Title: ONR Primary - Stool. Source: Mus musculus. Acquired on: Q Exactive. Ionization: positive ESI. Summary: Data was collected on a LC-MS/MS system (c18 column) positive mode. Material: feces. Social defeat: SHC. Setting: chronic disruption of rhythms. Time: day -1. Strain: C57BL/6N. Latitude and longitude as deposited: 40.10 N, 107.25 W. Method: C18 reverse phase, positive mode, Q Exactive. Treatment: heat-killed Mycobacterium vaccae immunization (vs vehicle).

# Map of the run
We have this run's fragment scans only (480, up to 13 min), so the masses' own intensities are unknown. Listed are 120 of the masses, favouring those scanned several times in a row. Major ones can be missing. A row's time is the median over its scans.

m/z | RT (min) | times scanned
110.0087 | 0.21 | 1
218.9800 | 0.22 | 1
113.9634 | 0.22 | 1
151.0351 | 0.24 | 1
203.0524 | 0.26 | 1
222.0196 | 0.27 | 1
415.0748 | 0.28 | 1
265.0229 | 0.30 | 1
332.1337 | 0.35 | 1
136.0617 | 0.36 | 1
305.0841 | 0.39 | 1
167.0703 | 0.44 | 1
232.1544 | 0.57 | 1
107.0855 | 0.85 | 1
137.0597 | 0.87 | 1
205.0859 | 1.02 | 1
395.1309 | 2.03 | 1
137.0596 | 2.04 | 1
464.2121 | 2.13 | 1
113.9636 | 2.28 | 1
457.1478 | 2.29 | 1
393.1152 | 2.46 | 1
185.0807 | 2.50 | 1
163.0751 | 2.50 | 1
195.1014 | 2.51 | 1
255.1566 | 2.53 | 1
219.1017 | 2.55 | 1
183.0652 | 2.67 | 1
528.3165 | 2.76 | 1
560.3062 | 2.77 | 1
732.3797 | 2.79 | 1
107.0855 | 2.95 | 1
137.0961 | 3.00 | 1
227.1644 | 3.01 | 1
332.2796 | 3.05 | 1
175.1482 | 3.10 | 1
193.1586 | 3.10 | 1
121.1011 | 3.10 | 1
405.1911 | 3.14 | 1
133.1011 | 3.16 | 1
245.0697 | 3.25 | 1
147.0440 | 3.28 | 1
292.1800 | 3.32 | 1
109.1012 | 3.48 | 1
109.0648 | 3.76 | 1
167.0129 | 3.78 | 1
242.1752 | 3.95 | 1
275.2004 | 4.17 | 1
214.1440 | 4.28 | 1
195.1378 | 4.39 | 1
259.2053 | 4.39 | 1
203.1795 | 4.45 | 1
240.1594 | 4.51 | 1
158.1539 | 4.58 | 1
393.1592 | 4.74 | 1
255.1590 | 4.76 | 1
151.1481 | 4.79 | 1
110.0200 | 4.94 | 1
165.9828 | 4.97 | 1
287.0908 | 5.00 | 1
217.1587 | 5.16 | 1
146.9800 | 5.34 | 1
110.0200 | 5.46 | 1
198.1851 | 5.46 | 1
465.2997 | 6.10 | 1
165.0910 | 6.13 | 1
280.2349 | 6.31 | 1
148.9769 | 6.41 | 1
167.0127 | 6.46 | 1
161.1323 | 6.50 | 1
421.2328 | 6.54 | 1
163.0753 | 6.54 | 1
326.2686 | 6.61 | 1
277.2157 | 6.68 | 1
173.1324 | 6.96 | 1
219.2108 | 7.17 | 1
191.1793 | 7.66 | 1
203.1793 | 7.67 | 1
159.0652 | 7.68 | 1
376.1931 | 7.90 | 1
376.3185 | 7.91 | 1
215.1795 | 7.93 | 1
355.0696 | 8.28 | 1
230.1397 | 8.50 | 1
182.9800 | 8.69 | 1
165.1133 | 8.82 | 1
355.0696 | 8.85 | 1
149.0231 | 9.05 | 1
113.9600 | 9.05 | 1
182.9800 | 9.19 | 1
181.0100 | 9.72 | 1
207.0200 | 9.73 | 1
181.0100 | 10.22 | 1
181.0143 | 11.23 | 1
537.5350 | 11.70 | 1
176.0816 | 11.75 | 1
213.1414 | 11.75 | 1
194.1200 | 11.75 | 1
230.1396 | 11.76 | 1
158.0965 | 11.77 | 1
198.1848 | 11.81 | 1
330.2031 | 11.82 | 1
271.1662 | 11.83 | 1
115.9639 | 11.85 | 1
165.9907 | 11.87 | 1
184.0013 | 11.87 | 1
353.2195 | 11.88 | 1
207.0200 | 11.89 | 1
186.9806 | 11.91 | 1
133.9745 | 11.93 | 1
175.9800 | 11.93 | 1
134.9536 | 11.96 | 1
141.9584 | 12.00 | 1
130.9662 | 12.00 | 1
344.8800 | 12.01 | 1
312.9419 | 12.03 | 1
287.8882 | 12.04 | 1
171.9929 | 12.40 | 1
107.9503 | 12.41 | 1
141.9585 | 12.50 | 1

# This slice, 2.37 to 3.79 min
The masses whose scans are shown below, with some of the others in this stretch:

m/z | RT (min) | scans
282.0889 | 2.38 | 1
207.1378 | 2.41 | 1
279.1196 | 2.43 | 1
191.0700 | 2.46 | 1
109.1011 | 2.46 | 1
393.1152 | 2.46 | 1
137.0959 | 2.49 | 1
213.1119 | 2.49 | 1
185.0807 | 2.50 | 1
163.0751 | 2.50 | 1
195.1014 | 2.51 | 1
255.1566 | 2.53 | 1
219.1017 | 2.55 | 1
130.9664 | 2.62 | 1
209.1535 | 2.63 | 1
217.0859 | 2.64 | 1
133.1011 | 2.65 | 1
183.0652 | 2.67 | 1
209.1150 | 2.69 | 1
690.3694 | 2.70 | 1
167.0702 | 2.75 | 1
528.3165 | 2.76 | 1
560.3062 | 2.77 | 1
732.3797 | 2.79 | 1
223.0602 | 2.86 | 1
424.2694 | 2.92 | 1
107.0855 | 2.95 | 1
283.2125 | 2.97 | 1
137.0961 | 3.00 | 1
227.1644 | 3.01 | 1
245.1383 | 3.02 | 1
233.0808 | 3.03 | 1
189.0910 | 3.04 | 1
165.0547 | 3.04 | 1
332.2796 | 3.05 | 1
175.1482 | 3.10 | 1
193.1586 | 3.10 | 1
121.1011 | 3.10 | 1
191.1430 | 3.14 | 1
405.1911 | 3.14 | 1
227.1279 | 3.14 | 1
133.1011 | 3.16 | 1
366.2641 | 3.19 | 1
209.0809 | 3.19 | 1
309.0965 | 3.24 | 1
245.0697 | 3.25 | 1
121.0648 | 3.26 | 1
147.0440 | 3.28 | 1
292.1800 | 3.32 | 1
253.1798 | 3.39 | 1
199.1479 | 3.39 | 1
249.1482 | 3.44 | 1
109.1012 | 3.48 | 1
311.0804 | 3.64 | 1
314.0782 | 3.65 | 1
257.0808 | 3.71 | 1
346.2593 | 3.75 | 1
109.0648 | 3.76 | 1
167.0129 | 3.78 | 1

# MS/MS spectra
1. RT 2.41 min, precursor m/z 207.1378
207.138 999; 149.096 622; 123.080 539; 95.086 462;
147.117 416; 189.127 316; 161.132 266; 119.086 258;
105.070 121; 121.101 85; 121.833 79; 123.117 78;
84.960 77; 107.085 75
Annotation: The ion is C13H19O2+.
Fragment ions:
- 207.138 = C13H19O2+ (precursor)
- 189.127 = C13H17O+ (loss of H2O)
- 161.132 = C12H17+ (loss of CH2O2)
- 149.096 = C10H13O+ (loss of C3H6O)
- 147.117 = C11H15+ (loss of C2H4O2)
- 123.117 = C9H15+ (loss of C4H4O2)
- 123.080 = C8H11O+ (loss of C5H8O)
- 121.101 = C9H13+ (loss of C4H6O2)
- 119.086 = C9H11+ (loss of C4H8O2)
- 107.085 = C8H11+ (loss of C5H8O2)
- 105.070 = C8H9+ (loss of C5H10O2)
- 95.086 = C7H11+ (loss of C6H8O2)

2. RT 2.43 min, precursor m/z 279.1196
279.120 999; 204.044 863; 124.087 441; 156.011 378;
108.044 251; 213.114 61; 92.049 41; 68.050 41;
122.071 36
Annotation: Small ions: 124.087 C6H10N3+.

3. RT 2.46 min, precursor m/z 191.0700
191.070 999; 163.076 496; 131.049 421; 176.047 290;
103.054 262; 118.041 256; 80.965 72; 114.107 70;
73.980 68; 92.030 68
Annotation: The ion is C11H11O3+.
Fragment ions:
- 191.070 = C11H11O3+ (precursor)
- 176.047 = C10H8O3+•
- 163.076 = C10H11O2+ (loss of CO)
- 131.049 = C9H7O+ (loss of C2H4O2)
- 118.041 = C8H6O+•
- 103.054 = C8H7+ (loss of C3H4O3)

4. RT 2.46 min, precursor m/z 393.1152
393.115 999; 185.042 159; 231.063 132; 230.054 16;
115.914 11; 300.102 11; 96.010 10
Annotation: Likely formula C17H22O9 ([M+Na]+, ion C17H22NaO9+). Class: Organooxygen compounds.
Fragment ions:
- 393.115 = C17H22NaO9+ (precursor)
- 231.063 = C11H12NaO4+ (loss of C6H10O5)
- 185.042 = C6H10NaO5+

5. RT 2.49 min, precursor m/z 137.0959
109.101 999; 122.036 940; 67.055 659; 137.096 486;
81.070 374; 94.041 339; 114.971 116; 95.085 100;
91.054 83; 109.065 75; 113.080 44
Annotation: The ion is C9H13O+. A better scan would help confirm this.
Fragment ions:
- 137.096 = C9H13O+ (precursor)
- 109.101 = C8H13+ (loss of CO)
- 109.065 = C7H9O+ (loss of C2H4)
- 95.085 = C7H11+ (loss of C2H2O)
- 94.041 = C6H6O+•
- 91.054 = C7H7+ (loss of C2H6O)
- 81.070 = C6H9+ (loss of C3H4O)
- 67.055 = C5H7+ (loss of C4H6O)

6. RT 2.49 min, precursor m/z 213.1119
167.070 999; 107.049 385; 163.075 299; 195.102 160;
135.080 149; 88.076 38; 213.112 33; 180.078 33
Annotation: The ion is C11H17O4+. Class: Phenols.
Fragment ions:
- 213.112 = C11H17O4+ (precursor)
- 195.102 = C11H15O3+ (loss of H2O)
- 167.070 = C9H11O3+ (loss of C2H6O)
- 163.075 = C10H11O2+
- 135.080 = C9H11O+ (loss of C2H6O3)
- 107.049 = C7H7O+ (loss of C4H10O3)

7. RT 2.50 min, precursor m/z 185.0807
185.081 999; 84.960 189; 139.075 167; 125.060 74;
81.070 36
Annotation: Likely formula C9H12O4 ([M+H]+, ion C9H13O4+).
Fragment ions:
- 185.081 = C9H13O4+ (precursor)
- 139.075 = C8H11O2+ (loss of CH2O2)
- 125.060 = C7H9O2+ (loss of C2H4O2)
- 81.070 = C6H9+ (loss of C3H4O4)

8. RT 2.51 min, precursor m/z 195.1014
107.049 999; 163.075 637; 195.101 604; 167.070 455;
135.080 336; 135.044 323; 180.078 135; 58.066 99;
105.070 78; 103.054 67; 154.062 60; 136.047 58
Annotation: The ion is C11H15O3+.
Fragment ions:
- 195.101 = C11H15O3+ (precursor)
- 180.078 = C10H12O3+•
- 167.070 = C9H11O3+ (loss of C2H4)
- 163.075 = C10H11O2+ (loss of CH4O)
- 135.080 = C9H11O+ (loss of C2H4O2)
- 135.044 = C8H7O2+ (loss of C3H8O)
- 107.049 = C7H7O+ (loss of C4H8O2)
- 105.070 = C8H9+ (loss of C3H6O3)
- 103.054 = C8H7+ (loss of C3H8O3)

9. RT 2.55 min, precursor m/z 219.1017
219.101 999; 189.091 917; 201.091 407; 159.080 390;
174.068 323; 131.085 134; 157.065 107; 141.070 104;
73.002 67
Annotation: The ion is C13H15O3+.
Fragment ions:
- 219.101 = C13H15O3+ (precursor)
- 201.091 = C13H13O2+ (loss of H2O)
- 189.091 = C12H13O2+ (loss of CH2O)
- 174.068 = C11H10O2+•
- 159.080 = C11H11O+ (loss of C2H4O2)
- 157.065 = C11H9O+ (loss of C2H6O2)
- 141.070 = C11H9+ (loss of C2H6O3)
- 131.085 = C10H11+ (loss of C3H4O3)

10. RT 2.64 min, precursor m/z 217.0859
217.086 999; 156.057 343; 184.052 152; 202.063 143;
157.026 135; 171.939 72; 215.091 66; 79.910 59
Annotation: The ion is C13H13O3+.
Chance of each structure for C13H12O3 [M+H]+:
- 14% COc1ccc2ccccc(=O)c2c1OC (in silico)
- 86% other
Fragment ions:
- 217.086 = C13H13O3+ (precursor)
- 202.063 = C12H10O3+•
- 184.052 = C12H8O2+•
- 156.057 = C11H8O+•

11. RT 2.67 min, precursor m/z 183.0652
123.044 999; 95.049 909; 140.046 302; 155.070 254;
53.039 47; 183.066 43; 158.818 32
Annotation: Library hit: Syringaldehyde; C9H10O4; [M+H]+; COc1cc(C=O)cc(OC)c1O. (Benzenoids > Phenols).
Fragment ions:
- 183.066 = C9H11O4+ (precursor)
- 155.070 = C8H11O3+ (loss of CO)
- 140.046 = C7H8O3+•
- 123.044 = C7H7O2+ (loss of C2H4O2)
- 95.049 = C6H7O+ (loss of C3H4O3)
- 53.039 = C4H5+ (loss of C5H6O4)

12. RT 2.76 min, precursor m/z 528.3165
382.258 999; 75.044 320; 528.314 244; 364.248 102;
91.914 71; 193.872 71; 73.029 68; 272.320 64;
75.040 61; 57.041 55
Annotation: [M+H]+ of C27H45NO9; a weak lead is CC1OC(OC2CCC3(C)C(CCC4C3CCC3(C)C(C(O)C[N+](=O)[O-])CCC43O)C2)C(O)C(O)C1O or something close to it.
Fragment ions:
- 528.314 = C27H46NO9+ (precursor)
- 382.258 = C21H36NO5+ (loss of C6H10O4)
- 364.248 = C21H34NO4+ (loss of C6H12O5)
- 75.044 = C3H7O2+
- 73.029 = C3H5O2+

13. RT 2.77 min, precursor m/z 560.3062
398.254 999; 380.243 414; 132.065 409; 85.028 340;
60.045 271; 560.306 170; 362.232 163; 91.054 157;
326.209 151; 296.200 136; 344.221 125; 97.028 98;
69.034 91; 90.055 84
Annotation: Likely formula C27H45NO11 ([M+H]+, ion C27H46NO11+).
Chance of each structure for C27H45NO11 [M+H]+:
- 7% OCC1NC(C(O)CCCCCCC(O)C(O)Cc2ccccc2)C(OC2OC(CO)C(O)C(O)C2O)C1O (in silico)
- 4% OCC1NC(C(O)CCCCCCC(O)C(O)Cc2ccccc2)C(O)C1OC1OC(CO)C(O)C(O)C1O (in silico)
- 89% other
Fragment ions:
- 560.306 = C27H46NO11+ (precursor)
- 398.254 = C21H36NO6+ (loss of C6H10O5)
- 380.243 = C21H34NO5+ (loss of C6H12O6)
- 362.232 = C21H32NO4+ (loss of C6H14O7)
- 326.209 = C18H30O5+•
- 296.200 = C20H26NO+
- 132.065 = C5H10NO3+
- 97.028 = C5H5O2+
- 91.054 = C7H7+
- 90.055 = C3H8NO2+
- 85.028 = C4H5O2+
- 69.034 = C4H5O+
- 60.045 = C2H6NO+

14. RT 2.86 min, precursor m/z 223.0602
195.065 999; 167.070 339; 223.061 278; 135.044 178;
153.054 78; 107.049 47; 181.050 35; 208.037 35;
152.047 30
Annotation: The ion is C11H11O5+.
Fragment ions:
- 223.061 = C11H11O5+ (precursor)
- 195.065 = C10H11O4+ (loss of CO)
- 167.070 = C9H11O3+ (loss of C2O2)
- 153.054 = C8H9O3+ (loss of C3H2O2)
- 135.044 = C8H7O2+ (loss of C3H4O3)
- 107.049 = C7H7O+ (loss of C4H4O4)

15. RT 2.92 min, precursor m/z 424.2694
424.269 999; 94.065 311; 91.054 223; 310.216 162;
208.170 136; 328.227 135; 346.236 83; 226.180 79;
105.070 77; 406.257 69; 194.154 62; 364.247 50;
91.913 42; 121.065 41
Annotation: Likely formula C23H37NO6 ([M+H]+, ion C23H38NO6+).
Fragment ions:
- 424.269 = C23H38NO6+ (precursor)
- 406.257 = C23H36NO5+ (loss of H2O)
- 364.247 = C21H34NO4+ (loss of C2H4O2)
- 328.227 = C21H30NO2+
- 310.216 = C21H28NO+
- 226.180 = C13H24NO2+ (loss of C10H14O4)
- 208.170 = C13H22NO+
- 194.154 = C12H20NO+
- 121.065 = C8H9O+
- 105.070 = C8H9+
- 94.065 = C6H8N+
- 91.054 = C7H7+

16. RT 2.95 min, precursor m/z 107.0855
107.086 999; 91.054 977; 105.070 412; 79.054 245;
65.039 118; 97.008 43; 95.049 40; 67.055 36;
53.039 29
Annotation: The ion is C8H11+.
Fragment ions:
- 107.086 = C8H11+ (precursor)
- 91.054 = C7H7+ (loss of CH4)
- 79.054 = C6H7+ (loss of C2H4)
- 65.039 = C5H5+ (loss of C3H6)

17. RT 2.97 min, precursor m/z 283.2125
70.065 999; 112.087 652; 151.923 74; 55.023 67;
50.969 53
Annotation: Small ions: 112.087 C5H10N3+, 70.065 C4H8N+. Possible markers: 70.065 (proline immonium). Formula candidates: C14H27N4O2+ 0.50.

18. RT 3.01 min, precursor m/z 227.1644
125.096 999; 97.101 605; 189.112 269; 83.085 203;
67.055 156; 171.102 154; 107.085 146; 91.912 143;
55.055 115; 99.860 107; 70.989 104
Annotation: The ion is C13H23O3+.
Fragment ions:
- 171.102 = C9H15O3+ (loss of C4H8)
- 125.096 = C8H13O+ (loss of C5H10O2)
- 107.085 = C8H11+ (loss of C5H12O3)
- 97.101 = C7H13+ (loss of C6H10O3)
- 83.085 = C6H11+ (loss of C7H12O3)
- 67.055 = C5H7+ (loss of C8H16O3)
- 55.055 = C4H7+ (loss of C9H16O3)

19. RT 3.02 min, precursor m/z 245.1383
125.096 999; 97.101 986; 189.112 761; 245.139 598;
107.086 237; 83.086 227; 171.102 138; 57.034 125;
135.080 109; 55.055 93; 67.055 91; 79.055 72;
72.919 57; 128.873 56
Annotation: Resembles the [M+H]+ spectrum of Diethyl 2-methyl-3-oxosuccinate (CCOC(=O)C(=O)C(C)C(=O)OCC, m/z 203.0914); the precursor differs by +C3H6. Likely C12H20O5, observed as [M+H]+. The formula is firmer than the structure.
Fragment ions:
- 245.139 = C12H21O5+ (precursor)
- 189.112 = C9H17O4+ (loss of C3H4O)
- 171.102 = C9H15O3+ (loss of C3H6O2)
- 135.080 = C9H11O+
- 125.096 = C8H13O+ (loss of C4H8O4)
- 107.086 = C8H11+ (loss of C4H10O5)
- 97.101 = C7H13+ (loss of C5H8O5)
- 83.086 = C6H11+ (loss of C6H10O5)
- 79.055 = C6H7+ (loss of C6H14O5)
- 67.055 = C5H7+ (loss of C7H14O5)
- 57.034 = C3H5O+ (loss of C9H16O4)
- 55.055 = C4H7+ (loss of C8H14O5)

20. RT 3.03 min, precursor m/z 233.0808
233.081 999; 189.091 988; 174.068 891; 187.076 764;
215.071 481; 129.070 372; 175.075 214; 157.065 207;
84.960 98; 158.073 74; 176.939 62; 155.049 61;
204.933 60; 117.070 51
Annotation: Likely formula C13H12O4 ([M+H]+, ion C13H13O4+).
Fragment ions:
- 233.081 = C13H13O4+ (precursor)
- 215.071 = C13H11O3+ (loss of H2O)
- 189.091 = C12H13O2+ (loss of CO2)
- 187.076 = C12H11O2+ (loss of CH2O2)
- 175.075 = C11H11O2+ (loss of C2H2O2)
- 174.068 = C11H10O2+•
- 157.065 = C11H9O+ (loss of C2H4O3)
- 155.049 = C11H7O+ (loss of C2H6O3)
- 129.070 = C10H9+ (loss of C3H4O4)
- 117.070 = C9H9+ (loss of C4H4O4)

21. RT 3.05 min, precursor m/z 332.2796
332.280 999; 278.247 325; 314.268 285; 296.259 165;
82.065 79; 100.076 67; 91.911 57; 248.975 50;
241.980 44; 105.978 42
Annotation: Likely formula C18H37NO4 ([M+H]+, ion C18H38NO4+).
Fragment ions:
- 332.280 = C18H38NO4+ (precursor)
- 314.268 = C18H36NO3+ (loss of H2O)
- 296.259 = C18H34NO2+ (loss of 2 H2O)
- 100.076 = C5H10NO+
- 82.065 = C5H8N+

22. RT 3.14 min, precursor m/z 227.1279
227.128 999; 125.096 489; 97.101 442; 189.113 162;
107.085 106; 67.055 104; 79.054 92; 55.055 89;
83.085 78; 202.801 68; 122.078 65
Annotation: The ion is C12H19O4+.
Fragment ions:
- 227.128 = C12H19O4+ (precursor)
- 189.113 = C9H17O4+ (loss of C3H2)
- 125.096 = C8H13O+ (loss of C4H6O3)
- 107.085 = C8H11+ (loss of C4H8O4)
- 97.101 = C7H13+ (loss of C5H6O4)
- 83.085 = C6H11+ (loss of C6H8O4)
- 79.054 = C6H7+ (loss of C6H12O4)
- 67.055 = C5H7+ (loss of C7H12O4)
- 55.055 = C4H7+ (loss of C8H12O4)

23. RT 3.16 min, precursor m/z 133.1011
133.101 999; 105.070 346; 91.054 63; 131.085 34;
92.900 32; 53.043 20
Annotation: The ion is C10H13+.
Fragment ions:
- 133.101 = C10H13+ (precursor)
- 105.070 = C8H9+ (loss of C2H4)
- 91.054 = C7H7+ (loss of C3H6)

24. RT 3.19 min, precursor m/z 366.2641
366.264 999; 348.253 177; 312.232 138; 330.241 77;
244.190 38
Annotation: Likely formula C21H35NO4 ([M+H]+, ion C21H36NO4+).
Fragment ions:
- 366.264 = C21H36NO4+ (precursor)
- 348.253 = C21H34NO3+ (loss of H2O)
- 312.232 = C21H30NO+ (loss of 3 H2O)
- 244.190 = C13H26NO3+ (loss of C8H10O)

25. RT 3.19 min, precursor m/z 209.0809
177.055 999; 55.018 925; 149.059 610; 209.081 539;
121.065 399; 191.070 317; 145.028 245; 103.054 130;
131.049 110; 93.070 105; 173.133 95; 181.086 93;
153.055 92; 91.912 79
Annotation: [M+H]+ of C11H12O4. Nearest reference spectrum Sinapaldehyde, COc1cc(C=CC=O)cc(OC)c1O; the fit is partial, so an isomer is as likely.
Fragment ions:
- 209.081 = C11H13O4+ (precursor)
- 191.070 = C11H11O3+ (loss of H2O)
- 177.055 = C10H9O3+ (loss of CH4O)
- 153.055 = C8H9O3+ (loss of C3H4O)
- 149.059 = C9H9O2+ (loss of C2H4O2)
- 145.028 = C9H5O2+
- 131.049 = C9H7O+ (loss of C2H6O3)
- 121.065 = C8H9O+ (loss of C3H4O3)
- 103.054 = C8H7+ (loss of C3H6O4)
- 93.070 = C7H9+ (loss of C4H4O4)
- 55.018 = C3H3O+ (loss of C8H10O3)

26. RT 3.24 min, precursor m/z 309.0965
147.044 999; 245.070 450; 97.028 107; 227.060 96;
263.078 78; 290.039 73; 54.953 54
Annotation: The ion is C15H17O7+.
Fragment ions:
- 147.044 = C9H7O2+ (loss of C6H10O5)
- 97.028 = C5H5O2+

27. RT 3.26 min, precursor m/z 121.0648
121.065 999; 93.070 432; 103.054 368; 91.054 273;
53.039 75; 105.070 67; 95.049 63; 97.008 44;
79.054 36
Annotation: The ion is C8H9O+. May be an in-source fragment.
Fragment ions:
- 121.065 = C8H9O+ (precursor)
- 103.054 = C8H7+ (loss of H2O)
- 95.049 = C6H7O+ (loss of C2H2)
- 93.070 = C7H9+ (loss of CO)
- 91.054 = C7H7+ (loss of CH2O)
- 79.054 = C6H7+ (loss of C2H2O)
- 53.039 = C4H5+ (loss of C4H4O)

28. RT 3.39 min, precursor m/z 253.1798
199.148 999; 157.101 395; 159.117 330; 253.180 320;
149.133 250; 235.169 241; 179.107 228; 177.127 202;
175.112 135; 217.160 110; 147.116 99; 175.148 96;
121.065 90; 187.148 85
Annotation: The ion is C15H25O3+.
Fragment ions:
- 253.180 = C15H25O3+ (precursor)
- 235.169 = C15H23O2+ (loss of H2O)
- 199.148 = C15H19+ (loss of 3 H2O)
- 187.148 = C14H19+
- 179.107 = C11H15O2+ (loss of C4H10O)
- 177.127 = C12H17O+ (loss of C3H8O2)
- 175.148 = C13H19+ (loss of C2H6O3)
- 175.112 = C12H15O+
- 159.117 = C12H15+
- 157.101 = C12H13+
- 149.133 = C11H17+ (loss of C4H8O3)
- 147.116 = C11H15+ (loss of C4H10O3)
- 121.065 = C8H9O+ (loss of C7H16O2)

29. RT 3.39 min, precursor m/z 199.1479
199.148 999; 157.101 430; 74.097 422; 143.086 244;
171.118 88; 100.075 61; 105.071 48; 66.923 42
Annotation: The ion is C15H19+.
Fragment ions:
- 199.148 = C15H19+ (precursor)
- 171.118 = C13H15+ (loss of C2H4)
- 157.101 = C12H13+ (loss of C3H6)
- 143.086 = C11H11+ (loss of C4H8)
- 105.071 = C8H9+ (loss of C7H10)

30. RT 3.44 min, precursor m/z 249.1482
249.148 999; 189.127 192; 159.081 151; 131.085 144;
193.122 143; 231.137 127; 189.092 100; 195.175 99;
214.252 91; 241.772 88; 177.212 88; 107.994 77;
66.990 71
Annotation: The ion is C15H21O3+.
Chance of each structure:
- 6% Rugosal, CC(C)C1CCC2(C)CC3OOC12C(O)C=C3C=O as [M+H-H2O]+
- 5% CC1COc2cc3c(cc2OC1)C(C)(C)CC3O as [M+H]+
- 89% other
Fragment ions:
- 249.148 = C15H21O3+ (precursor)
- 231.137 = C15H19O2+ (loss of H2O)
- 193.122 = C12H17O2+ (loss of C3H4O)
- 189.127 = C13H17O+ (loss of C2H4O2)
- 189.092 = C12H13O2+ (loss of C3H8O)
- 159.081 = C11H11O+ (loss of C4H10O2)
- 131.085 = C10H11+ (loss of C5H10O3)

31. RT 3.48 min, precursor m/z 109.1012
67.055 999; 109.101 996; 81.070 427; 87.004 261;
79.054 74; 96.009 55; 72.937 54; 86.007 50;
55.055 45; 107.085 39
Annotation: The ion is C8H13+.
Fragment ions:
- 109.101 = C8H13+ (precursor)
- 81.070 = C6H9+ (loss of C2H4)
- 79.054 = C6H7+ (loss of C2H6)
- 67.055 = C5H7+ (loss of C3H6)
- 55.055 = C4H7+ (loss of C4H6)

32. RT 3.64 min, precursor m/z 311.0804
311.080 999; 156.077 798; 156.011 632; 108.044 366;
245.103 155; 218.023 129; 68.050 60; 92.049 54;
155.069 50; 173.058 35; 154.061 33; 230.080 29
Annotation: Putatively Sulfadimethoxine (C12H14N4O4S, [M+H]+): COc1cc(NS(=O)(=O)c2ccc(N)cc2)nc(OC)n1. Class: Benzene and substituted derivatives.
Fragment ions:
- 311.080 = C12H15N4O4S+ (precursor)
- 245.103 = C12H13N4O2+ (loss of H2O2S)
- 218.023 = C6H8N3O4S+ (*S(=O)(=O)Nc1cc(OC)nc(OC)n1)
- 156.077 = C6H10N3O2+ (*Nc1cc(OC)nc(OC)n1)
- 156.011 = C6H6NO2S+ (*S(=O)(=O)c1ccc(N)cc1)
- 154.061 = C6H8N3O2+ (*Nc1cc(OC)nc(OC)n1)
- 108.044 = C6H6NO+
- 92.049 = C6H6N+ (*c1ccc(N)cc1)

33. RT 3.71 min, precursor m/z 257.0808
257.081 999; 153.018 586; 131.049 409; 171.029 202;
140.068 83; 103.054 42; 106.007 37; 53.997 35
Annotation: Likely formula C15H12O4 ([M+H]+, ion C15H13O4+).
Chance of each structure for C15H12O4 [M+H]+:
- 12% O=C1CC(=C2C=CCC=C2)Oc2cc(O)cc(O)c21 (in silico)
- 8% O=C1C=C(O)CC(=O)C1=C(O)C=Cc1ccccc1 (in silico)
- 80% other
Fragment ions:
- 257.081 = C15H13O4+ (precursor)
- 153.018 = C7H5O4+ (loss of C8H8)
- 131.049 = C9H7O+ (loss of C6H6O3)
- 103.054 = C8H7+ (loss of C7H6O4)

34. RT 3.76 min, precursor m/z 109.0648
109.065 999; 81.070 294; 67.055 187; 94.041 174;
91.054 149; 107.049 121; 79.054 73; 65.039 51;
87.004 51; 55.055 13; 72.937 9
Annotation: The ion is C7H9O+.
Fragment ions:
- 109.065 = C7H9O+ (precursor)
- 94.041 = C6H6O+•
- 91.054 = C7H7+ (loss of H2O)
- 81.070 = C6H9+ (loss of CO)
- 79.054 = C6H7+ (loss of CH2O)
- 67.055 = C5H7+ (loss of C2H2O)
- 65.039 = C5H5+ (loss of C2H4O)
- 55.055 = C4H7+ (loss of C3H2O)

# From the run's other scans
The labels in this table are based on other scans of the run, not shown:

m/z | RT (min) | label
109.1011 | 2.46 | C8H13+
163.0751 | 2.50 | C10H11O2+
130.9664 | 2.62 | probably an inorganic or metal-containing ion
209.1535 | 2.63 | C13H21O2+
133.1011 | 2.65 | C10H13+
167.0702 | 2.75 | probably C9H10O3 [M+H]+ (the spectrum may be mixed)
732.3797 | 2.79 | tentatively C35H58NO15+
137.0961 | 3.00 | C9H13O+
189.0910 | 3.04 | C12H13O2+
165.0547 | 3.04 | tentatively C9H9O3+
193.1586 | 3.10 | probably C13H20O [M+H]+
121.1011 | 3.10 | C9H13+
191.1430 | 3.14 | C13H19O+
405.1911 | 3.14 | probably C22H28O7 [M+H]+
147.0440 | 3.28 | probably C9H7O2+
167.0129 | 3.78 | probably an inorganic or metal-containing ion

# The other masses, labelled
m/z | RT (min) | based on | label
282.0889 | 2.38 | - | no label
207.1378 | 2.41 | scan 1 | C13H19O2+
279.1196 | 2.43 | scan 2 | no label
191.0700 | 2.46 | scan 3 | C11H11O3+
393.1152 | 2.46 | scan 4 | probably C17H22O9 [M+Na]+
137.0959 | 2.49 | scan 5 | probably C9H13O+
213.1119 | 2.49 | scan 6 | C11H17O4+
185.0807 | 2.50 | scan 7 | probably C9H12O4 [M+H]+
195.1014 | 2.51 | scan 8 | C11H15O3+
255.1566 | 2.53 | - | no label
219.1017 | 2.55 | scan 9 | C13H15O3+
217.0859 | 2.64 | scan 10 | C13H13O3+
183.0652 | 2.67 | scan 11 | putatively Syringaldehyde, C9H10O4 [M+H]+
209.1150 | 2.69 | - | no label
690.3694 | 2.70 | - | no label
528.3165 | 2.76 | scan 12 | tentatively CC1OC(OC2CCC3(C)C(CCC4C3CCC3(C)C(C(O)C[N+](=O)[O-])CCC43O)C2)C(O)C(O)C1O or an isomer, C27H45NO9 [M+H]+
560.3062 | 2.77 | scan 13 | probably C27H45NO11 [M+H]+
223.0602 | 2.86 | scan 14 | C11H11O5+
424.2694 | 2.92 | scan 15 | probably C23H37NO6 [M+H]+
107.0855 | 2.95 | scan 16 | C8H11+
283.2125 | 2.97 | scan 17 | no label
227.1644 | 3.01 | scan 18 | C13H23O3+
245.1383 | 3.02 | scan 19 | probably C12H20O5 [M+H]+
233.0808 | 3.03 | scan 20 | probably C13H12O4 [M+H]+
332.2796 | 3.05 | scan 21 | probably C18H37NO4 [M+H]+
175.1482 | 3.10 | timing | probably [M+H-H2O]+ of the molecule that gives 193.1586 (C13H20O)
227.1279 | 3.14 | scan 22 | C12H19O4+
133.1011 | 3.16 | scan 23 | C10H13+
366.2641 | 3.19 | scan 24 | probably C21H35NO4 [M+H]+
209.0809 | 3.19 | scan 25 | tentatively Sinapaldehyde or an isomer, C11H12O4 [M+H]+
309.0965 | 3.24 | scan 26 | C15H17O7+
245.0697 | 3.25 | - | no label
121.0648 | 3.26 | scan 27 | C8H9O+
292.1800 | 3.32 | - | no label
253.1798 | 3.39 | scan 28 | C15H25O3+
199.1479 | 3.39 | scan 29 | C15H19+
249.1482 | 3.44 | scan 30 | C15H21O3+
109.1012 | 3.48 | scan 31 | C8H13+
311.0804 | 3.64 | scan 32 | putatively Sulfadimethoxine, C12H14N4O4S [M+H]+, often an added standard
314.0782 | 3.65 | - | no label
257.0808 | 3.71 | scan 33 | probably C15H12O4 [M+H]+
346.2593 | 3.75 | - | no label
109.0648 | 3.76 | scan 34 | C7H9O+

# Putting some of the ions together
- At 3.10 min, 2 masses probably come from one molecule, C13H20O: 193.1586 [M+H]+ and 175.1482 [M+H-H2O]+.